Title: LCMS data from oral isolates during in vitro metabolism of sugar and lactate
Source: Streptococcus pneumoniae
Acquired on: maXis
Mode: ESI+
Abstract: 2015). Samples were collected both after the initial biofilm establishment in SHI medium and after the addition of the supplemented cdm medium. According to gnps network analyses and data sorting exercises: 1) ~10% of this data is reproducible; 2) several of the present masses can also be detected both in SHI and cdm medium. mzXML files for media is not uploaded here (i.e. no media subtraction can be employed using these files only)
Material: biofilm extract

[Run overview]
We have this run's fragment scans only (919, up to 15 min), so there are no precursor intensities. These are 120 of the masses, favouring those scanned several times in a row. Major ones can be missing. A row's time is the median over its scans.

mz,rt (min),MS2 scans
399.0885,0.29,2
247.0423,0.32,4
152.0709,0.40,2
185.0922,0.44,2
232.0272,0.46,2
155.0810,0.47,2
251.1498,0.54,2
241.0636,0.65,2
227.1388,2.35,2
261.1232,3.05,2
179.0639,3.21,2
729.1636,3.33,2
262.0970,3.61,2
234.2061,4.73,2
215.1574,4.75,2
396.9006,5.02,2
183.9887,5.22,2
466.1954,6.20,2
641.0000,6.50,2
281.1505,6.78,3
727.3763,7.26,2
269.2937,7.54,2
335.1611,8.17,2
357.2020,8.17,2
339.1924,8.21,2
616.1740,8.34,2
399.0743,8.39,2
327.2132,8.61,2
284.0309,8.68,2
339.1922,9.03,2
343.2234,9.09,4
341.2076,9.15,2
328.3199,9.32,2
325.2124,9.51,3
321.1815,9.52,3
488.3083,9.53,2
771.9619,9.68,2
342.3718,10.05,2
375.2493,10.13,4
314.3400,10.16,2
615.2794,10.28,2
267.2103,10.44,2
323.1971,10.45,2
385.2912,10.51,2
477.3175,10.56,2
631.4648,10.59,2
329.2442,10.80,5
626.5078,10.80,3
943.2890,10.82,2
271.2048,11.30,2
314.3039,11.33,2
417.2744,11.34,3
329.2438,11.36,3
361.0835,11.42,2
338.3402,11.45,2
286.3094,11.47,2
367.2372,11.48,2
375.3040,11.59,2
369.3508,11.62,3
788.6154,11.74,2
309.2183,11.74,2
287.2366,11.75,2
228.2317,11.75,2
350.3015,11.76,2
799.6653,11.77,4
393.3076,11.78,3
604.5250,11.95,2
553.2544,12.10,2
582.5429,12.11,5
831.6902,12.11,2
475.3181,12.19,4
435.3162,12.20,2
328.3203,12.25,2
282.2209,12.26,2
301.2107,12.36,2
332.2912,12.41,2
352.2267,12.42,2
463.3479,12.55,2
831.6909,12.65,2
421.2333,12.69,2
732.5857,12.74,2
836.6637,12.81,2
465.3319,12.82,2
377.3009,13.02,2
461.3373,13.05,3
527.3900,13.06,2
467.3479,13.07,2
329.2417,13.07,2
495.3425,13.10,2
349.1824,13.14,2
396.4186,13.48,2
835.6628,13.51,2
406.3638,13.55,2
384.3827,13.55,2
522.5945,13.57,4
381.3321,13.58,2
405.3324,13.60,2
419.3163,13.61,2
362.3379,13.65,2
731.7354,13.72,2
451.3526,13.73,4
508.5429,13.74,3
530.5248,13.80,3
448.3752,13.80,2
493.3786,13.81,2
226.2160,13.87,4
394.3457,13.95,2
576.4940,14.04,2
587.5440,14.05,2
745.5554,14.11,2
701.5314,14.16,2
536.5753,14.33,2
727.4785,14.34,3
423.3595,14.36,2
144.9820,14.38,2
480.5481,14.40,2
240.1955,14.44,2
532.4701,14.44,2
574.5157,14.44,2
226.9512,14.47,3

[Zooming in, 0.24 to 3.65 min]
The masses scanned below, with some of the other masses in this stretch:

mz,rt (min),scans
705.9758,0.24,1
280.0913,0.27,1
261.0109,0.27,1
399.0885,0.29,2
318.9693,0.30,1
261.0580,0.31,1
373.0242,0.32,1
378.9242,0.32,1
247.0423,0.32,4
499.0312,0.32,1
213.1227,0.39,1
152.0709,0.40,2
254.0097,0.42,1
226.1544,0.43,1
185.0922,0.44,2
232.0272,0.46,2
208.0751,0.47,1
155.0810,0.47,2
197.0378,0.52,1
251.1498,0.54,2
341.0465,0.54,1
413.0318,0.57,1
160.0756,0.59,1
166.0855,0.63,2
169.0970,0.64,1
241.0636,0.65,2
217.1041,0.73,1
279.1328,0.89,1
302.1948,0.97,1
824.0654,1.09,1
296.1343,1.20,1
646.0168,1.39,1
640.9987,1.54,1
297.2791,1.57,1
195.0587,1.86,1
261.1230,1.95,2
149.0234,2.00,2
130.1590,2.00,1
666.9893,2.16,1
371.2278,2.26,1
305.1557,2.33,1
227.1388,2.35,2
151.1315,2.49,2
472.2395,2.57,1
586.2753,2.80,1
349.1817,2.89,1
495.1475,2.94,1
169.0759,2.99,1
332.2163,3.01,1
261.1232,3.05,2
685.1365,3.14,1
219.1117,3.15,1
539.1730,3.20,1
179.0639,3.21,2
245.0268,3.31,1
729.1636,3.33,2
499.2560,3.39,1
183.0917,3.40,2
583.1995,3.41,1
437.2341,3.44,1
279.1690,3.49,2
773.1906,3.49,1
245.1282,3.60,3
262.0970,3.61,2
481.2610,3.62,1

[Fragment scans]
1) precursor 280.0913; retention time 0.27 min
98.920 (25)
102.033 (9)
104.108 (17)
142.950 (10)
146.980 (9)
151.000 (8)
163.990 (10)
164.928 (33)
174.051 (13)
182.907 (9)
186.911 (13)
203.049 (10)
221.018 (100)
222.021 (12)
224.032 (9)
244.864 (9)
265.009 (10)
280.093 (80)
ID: Tentatively Glycero-3-phosphocholine, C[N+](C)(C)CCOP(=O)([O-])OCC(O)CO or a related isomer (C8H20NO6P, [M+Na]+).
Candidates for C8H20NO6P [M+Na]+, with the chance of each: Glycero-3-phosphocholine, C[N+](C)(C)CCOP(=O)([O-])OCC(O)CO: 0.39 | other: 0.61

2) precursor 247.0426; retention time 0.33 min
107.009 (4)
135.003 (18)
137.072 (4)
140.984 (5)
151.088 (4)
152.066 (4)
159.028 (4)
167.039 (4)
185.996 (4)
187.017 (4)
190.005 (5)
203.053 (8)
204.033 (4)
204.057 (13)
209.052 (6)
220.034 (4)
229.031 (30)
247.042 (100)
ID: Neutral losses: H2O to 229.031, HNCO to 204.033, CO2 to 203.053.

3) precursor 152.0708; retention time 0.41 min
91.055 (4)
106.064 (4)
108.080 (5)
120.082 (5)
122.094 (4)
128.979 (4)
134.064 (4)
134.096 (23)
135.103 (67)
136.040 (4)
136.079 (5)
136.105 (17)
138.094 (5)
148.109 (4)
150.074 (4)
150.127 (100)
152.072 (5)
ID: Best ion formula, uncertain: C8H10NO2+. This ion alone may not settle the call. Much of the strong signal is not assigned to this ion.

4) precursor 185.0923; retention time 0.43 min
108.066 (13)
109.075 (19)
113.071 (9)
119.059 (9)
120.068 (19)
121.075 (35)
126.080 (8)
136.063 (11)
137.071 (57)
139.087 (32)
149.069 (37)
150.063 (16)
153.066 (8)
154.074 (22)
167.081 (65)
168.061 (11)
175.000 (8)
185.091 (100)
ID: Assigned product ions: 167.081 C8H11N2O2+, 137.071 C7H9N2O+. Likely formula C8H12N2O3 ([M+H]+, ion C8H13N2O3+).
Candidates for C8H12N2O3 [M+H]+, with the chance of each: [5,6-bis(hydroxymethyl)-3-methylpyrazin-2-yl]methanol, Cc1nc(CO)c(CO)nc1CO: 0.07 | 1-[6-(hydroxymethyl)-5-methylpyrazin-2-yl]ethane-1,2-diol, Cc1ncc(C(O)CO)nc1CO: 0.04 | [O-][n+]1cc(CCO)ncc1CCO (in silico): 0.04 | 3-[3-(hydroxymethyl)pyrazin-2-yl]propane-1,2-diol, OCc1nccnc1CC(O)CO: 0.03 | 1-[5-(2-hydroxyethyl)pyrazin-2-yl]ethane-1,2-diol, OCCc1cnc(C(O)CO)cn1 (in silico): 0.03 | other: 0.79

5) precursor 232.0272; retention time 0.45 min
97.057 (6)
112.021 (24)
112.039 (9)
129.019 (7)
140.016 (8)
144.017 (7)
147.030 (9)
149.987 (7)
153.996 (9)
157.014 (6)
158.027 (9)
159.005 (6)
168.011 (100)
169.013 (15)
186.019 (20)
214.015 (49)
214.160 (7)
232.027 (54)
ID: Peaks explained: 214.015 C8H8NO4S+, 168.011 C7H6NO2S+, 153.996 C6H4NO2S+, 147.030 C5H7O5+, 112.039 C5H6NO2+, 112.021 C5H6NS+. Best ion formula, uncertain: C8H10NO5S+.

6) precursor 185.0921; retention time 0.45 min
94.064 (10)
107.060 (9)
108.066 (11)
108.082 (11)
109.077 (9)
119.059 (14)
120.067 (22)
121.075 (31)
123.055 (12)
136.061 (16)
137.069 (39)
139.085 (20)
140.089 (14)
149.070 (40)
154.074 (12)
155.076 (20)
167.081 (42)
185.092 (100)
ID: Fragments: 167.081 C8H11N2O2+, 149.070 C8H9N2O+, 139.085 C7H11N2O+, 137.069 C7H9N2O+, 121.075 C7H9N2+, 120.067 C4H10NO3+. Likely formula C8H12N2O3 ([M+H]+, ion C8H13N2O3+).

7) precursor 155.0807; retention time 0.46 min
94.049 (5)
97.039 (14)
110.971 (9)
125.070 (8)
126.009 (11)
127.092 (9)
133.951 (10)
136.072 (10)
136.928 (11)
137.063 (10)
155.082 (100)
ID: Best ion formula, uncertain: C7H11N2O2+. This scan alone may not settle the call.

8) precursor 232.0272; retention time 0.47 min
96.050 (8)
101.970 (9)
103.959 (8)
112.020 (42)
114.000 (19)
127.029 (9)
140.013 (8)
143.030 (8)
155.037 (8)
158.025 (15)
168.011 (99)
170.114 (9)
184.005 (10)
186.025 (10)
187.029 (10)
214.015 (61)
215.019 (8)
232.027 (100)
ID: Fragments: 214.015 C8H8NO4S+, 184.005 C7H6NO3S+, 168.011 C7H6NO2S+, 158.025 C6H8NO2S+, 114.000 C4H4NOS+, 112.020 C5H6NS+. Best ion formula, uncertain: C8H10NO5S+.

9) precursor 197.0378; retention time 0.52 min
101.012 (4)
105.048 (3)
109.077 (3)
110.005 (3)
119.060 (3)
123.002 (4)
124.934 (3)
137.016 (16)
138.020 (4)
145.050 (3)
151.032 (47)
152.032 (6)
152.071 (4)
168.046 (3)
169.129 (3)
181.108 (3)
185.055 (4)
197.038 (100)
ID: Ranked ion formulas (unconfirmed): C8H9N2O2S+, score 0.68; C9H10O3P+, score 0.12. Top candidate: [M+H]+ of C8H8N2O2S. Neutral losses: CH2O2 to 151.032, C2H4O2 to 137.016. Low-mass fragments fit 109.077 C6H9N2+.

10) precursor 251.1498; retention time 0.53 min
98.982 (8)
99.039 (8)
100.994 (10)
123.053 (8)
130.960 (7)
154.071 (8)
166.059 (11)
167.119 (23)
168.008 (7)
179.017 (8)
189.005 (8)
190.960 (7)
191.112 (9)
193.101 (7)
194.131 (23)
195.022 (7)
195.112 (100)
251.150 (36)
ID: Likely formula C12H18N4O2 ([M+H]+, ion C12H19N4O2+). This scan alone may not settle the call.
Candidates for C12H18N4O2 [M+H]+, with the chance of each: Cyclo(histidyl-leucyl), CC(C)CC1NC(=O)C(Cc2cnc[nH]2)NC1=O: 0.30 | other: 0.70

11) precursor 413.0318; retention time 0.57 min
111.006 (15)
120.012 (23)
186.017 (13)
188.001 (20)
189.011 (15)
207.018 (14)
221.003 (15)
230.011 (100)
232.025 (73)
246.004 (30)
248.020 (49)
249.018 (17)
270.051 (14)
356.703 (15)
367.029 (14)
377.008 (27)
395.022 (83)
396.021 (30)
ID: Ranked ion formulas (unconfirmed): C15H13N2O10S+, score 0.20. Neutral losses: H2O to 395.022, 2 H2O to 377.008.

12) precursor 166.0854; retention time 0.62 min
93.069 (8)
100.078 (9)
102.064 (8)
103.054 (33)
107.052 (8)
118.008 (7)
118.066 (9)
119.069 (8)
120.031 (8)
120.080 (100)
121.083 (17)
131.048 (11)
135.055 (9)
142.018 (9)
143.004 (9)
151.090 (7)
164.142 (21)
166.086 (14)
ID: Fragment formulas: 131.048 C9H7O+, 120.080 C8H10N+, 103.054 C8H7+. Likely formula C9H11NO2 ([M+H]+, ion C9H12NO2+).

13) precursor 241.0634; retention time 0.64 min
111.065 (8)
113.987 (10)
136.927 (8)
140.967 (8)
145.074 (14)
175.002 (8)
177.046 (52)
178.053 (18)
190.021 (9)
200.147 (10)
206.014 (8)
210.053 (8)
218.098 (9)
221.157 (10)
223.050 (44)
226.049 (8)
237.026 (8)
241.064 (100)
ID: Ranked ion formulas (unconfirmed): C13H9N2O3+, score 0.60. Top candidate: [M+H]+ of C13H8N2O3. Neutral losses: H2O to 223.050, CH2O2 + H2O to 177.046.

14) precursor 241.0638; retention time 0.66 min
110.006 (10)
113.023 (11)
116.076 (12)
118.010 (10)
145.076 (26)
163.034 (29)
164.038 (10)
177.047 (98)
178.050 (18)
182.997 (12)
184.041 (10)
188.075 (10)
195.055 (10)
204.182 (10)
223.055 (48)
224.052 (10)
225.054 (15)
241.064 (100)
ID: Ranked ion formulas (unconfirmed): C10H13N2O3S+, score 0.47. Neutral losses: CH2O2 to 195.055, CH2O2 + H2O to 177.047.

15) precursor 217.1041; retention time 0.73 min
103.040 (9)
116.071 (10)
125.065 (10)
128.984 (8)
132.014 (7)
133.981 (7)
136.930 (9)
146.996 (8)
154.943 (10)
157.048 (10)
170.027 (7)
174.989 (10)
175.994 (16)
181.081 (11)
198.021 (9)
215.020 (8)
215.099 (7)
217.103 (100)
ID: Neutral losses: 2 H2O to 181.081.

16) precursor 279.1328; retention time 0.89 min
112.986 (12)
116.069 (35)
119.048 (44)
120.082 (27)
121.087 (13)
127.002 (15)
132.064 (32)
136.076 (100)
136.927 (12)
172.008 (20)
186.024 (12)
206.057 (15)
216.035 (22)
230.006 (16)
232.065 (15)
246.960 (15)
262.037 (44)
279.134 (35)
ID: Low-mass fragments fit 132.064 C5H10NO3+, 116.069 C5H10NO2+.

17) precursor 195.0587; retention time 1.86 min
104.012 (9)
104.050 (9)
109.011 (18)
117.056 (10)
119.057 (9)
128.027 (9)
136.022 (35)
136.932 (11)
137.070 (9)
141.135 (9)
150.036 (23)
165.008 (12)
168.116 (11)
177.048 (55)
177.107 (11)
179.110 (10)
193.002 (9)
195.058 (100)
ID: Fragments: 177.048 C9H9N2S+, 136.022 C7H6NS+. Likely formula C9H10N2OS ([M+H]+, ion C9H11N2OS+).

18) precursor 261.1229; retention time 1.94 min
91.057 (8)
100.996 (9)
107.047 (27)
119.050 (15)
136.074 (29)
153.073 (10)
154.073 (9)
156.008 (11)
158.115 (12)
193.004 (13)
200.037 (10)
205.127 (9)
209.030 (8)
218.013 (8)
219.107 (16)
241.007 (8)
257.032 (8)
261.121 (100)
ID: Fragments: 136.074 C8H10NO+, 119.050 C8H7O+, 107.047 C7H7O+. Tentatively cyclo(tyrosyl-prolyl), O=C1NC(Cc2ccc(O)cc2)C(=O)N2CCCC12 or a related isomer (C14H16N2O3, [M+H]+).

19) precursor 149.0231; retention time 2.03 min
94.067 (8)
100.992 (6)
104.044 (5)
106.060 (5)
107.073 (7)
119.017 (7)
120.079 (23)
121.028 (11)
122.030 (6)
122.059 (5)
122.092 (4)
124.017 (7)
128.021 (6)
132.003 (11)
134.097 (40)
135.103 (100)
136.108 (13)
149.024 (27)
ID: Neutral losses: CO to 121.028.

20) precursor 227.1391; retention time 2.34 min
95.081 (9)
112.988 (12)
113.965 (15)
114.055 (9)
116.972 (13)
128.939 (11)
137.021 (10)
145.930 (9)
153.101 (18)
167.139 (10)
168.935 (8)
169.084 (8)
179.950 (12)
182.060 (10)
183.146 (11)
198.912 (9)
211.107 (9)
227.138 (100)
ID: The ion is C11H19N2O3+. This scan alone may not settle the call.

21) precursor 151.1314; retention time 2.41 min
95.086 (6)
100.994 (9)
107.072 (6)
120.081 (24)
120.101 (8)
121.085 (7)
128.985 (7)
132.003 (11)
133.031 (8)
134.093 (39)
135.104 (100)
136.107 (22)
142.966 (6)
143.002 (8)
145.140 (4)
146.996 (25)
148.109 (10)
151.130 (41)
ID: Low-mass fragments fit 120.101 C5H14NO2+.

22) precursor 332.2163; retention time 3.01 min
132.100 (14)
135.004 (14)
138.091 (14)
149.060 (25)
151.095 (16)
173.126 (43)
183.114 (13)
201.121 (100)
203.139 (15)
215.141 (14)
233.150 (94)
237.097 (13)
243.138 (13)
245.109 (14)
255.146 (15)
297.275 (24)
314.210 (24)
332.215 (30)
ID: Ranked ion formulas (unconfirmed): C15H30N3O5+, score 0.26.

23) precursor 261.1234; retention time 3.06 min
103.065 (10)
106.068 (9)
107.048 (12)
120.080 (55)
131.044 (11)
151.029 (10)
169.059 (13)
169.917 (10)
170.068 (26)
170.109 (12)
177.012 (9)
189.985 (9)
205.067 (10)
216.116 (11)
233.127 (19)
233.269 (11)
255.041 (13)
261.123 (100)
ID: The ion is C14H17N2O3+. This scan alone may not settle the call.

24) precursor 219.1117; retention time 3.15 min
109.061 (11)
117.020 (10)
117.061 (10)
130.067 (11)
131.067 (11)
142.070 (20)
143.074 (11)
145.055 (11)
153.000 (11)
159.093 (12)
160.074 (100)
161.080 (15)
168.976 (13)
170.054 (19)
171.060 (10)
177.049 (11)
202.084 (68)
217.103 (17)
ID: Assigned ions: 202.084 C12H12NO2+, 160.074 C10H10NO+. [M+H]+ of C12H14N2O2; best candidate, uncertain: 2-(1H-indol-3-ylmethylamino)propanoic acid, CC(NCc1c[nH]c2ccccc12)C(=O)O. Class: Indoles and derivatives.
Candidates for C12H14N2O2 [M+H]+, with the chance of each: 2-(1H-indol-3-ylmethylamino)propanoic acid, CC(NCc1c[nH]c2ccccc12)C(=O)O: 0.56 | other: 0.44

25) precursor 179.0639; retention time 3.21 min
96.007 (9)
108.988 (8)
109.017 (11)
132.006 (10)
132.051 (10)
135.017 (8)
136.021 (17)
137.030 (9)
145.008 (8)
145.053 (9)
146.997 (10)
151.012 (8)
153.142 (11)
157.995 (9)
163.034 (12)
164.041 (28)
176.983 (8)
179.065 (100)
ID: Fragments: 163.034 C8H7N2S+, 136.021 C7H6NS+. Best ion formula, uncertain: C9H11N2S+.

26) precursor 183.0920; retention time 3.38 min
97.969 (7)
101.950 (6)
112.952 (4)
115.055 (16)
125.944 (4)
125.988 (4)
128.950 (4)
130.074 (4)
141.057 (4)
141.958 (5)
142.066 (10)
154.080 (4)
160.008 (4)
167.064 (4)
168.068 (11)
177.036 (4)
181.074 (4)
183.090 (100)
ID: Peaks explained: 142.066 C10H8N+, 115.055 C9H7+. Best ion formula, uncertain: C12H11N2+.

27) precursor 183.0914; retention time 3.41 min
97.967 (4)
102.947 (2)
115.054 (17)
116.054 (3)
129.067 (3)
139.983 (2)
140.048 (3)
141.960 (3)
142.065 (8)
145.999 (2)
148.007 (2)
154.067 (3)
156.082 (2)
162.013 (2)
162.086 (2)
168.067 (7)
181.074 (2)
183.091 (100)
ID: The ion is C12H11N2+.

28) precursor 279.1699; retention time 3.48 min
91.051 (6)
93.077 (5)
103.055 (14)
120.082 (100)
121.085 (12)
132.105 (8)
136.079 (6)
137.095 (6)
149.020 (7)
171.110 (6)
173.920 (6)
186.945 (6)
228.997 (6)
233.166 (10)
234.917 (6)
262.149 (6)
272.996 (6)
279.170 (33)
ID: Assigned product ions: 233.166 C14H21N2O+, 120.082 C8H10N+, 103.055 C8H7+, 91.051 C2H7N2O2+. Likely formula C15H22N2O3 ([M+H]+, ion C15H23N2O3+). Class: Carboxylic acids and derivatives.

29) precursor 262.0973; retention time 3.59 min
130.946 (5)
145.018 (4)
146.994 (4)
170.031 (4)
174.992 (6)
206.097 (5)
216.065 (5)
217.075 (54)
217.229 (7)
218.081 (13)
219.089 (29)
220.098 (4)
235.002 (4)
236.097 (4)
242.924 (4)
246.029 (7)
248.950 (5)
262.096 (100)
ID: Neutral losses: HNCO to 219.089, CH3NO to 217.075.

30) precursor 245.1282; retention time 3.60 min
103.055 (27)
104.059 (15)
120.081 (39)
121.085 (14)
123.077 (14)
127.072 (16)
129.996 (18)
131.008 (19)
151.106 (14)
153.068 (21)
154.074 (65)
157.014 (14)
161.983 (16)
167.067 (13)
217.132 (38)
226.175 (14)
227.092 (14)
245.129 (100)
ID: Fragments: 217.132 C13H17N2O+, 120.081 C8H10N+, 103.055 C8H7+. Tentatively cyclo(L-Phe-D-Pro), O=C1NC(Cc2ccccc2)C(=O)N2CCCC12 or a related isomer (C14H16N2O2, [M+H]+).

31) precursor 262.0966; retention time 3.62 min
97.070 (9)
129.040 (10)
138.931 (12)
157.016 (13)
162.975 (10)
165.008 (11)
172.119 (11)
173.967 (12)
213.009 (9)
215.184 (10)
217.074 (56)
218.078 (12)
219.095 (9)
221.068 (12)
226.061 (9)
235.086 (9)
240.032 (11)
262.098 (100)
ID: Neutral losses: HCN to 235.086, CH3NO to 217.074.

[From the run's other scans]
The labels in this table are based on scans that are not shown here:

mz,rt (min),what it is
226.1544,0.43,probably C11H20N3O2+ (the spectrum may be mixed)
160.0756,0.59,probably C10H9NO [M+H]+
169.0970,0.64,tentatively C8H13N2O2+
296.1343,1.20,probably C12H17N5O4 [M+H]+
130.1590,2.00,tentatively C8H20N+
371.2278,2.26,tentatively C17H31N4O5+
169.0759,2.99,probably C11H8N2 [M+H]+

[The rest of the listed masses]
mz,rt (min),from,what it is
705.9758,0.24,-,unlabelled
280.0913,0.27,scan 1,"tentatively Glycero-3-phosphocholine or an isomer, C8H20NO6P [M+Na]+"
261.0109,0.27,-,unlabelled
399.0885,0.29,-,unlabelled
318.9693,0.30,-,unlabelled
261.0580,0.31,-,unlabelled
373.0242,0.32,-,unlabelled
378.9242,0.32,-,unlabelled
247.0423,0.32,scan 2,unlabelled
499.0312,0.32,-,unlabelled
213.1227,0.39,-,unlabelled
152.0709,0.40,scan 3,tentatively C8H10NO2+ (the spectrum may be mixed)
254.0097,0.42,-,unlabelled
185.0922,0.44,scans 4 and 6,probably C8H12N2O3 [M+H]+
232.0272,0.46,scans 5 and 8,tentatively C8H10NO5S+
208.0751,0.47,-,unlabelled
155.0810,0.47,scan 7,tentatively C7H11N2O2+
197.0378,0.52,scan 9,unlabelled
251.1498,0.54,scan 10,probably C12H18N4O2 [M+H]+
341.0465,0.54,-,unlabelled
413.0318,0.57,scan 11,unlabelled
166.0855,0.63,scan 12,probably C9H11NO2 [M+H]+
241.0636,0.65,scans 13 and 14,unlabelled
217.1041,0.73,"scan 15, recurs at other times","unlabelled (perhaps background, or a peak's tail)"
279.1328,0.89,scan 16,unlabelled
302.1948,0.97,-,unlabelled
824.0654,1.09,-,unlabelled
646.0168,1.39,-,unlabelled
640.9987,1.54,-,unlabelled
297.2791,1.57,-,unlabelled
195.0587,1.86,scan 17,probably C9H10N2OS [M+H]+
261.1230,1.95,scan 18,"tentatively cyclo(tyrosyl-prolyl) or an isomer, C14H16N2O3 [M+H]+"
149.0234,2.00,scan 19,unlabelled
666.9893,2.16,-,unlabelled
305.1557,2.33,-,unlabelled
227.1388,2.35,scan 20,probably C11H19N2O3+
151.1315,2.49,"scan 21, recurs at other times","unlabelled (perhaps background, or a peak's tail)"
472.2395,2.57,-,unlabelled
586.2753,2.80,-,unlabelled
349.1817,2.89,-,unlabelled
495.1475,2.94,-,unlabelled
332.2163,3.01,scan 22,unlabelled
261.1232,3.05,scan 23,probably C14H17N2O3+
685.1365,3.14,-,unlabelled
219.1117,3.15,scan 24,"tentatively 2-(1H-indol-3-ylmethylamino)propanoic acid, C12H14N2O2 [M+H]+"
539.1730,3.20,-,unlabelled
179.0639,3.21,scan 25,tentatively C9H11N2S+
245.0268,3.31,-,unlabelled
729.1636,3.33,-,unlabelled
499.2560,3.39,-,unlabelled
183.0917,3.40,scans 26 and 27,tentatively C12H11N2+
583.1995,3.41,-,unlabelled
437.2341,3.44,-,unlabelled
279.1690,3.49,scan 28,probably C15H22N2O3 [M+H]+
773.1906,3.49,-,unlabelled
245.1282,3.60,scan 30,"tentatively cyclo(L-Phe-D-Pro) or an isomer, C14H16N2O2 [M+H]+"
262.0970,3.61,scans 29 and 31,unlabelled
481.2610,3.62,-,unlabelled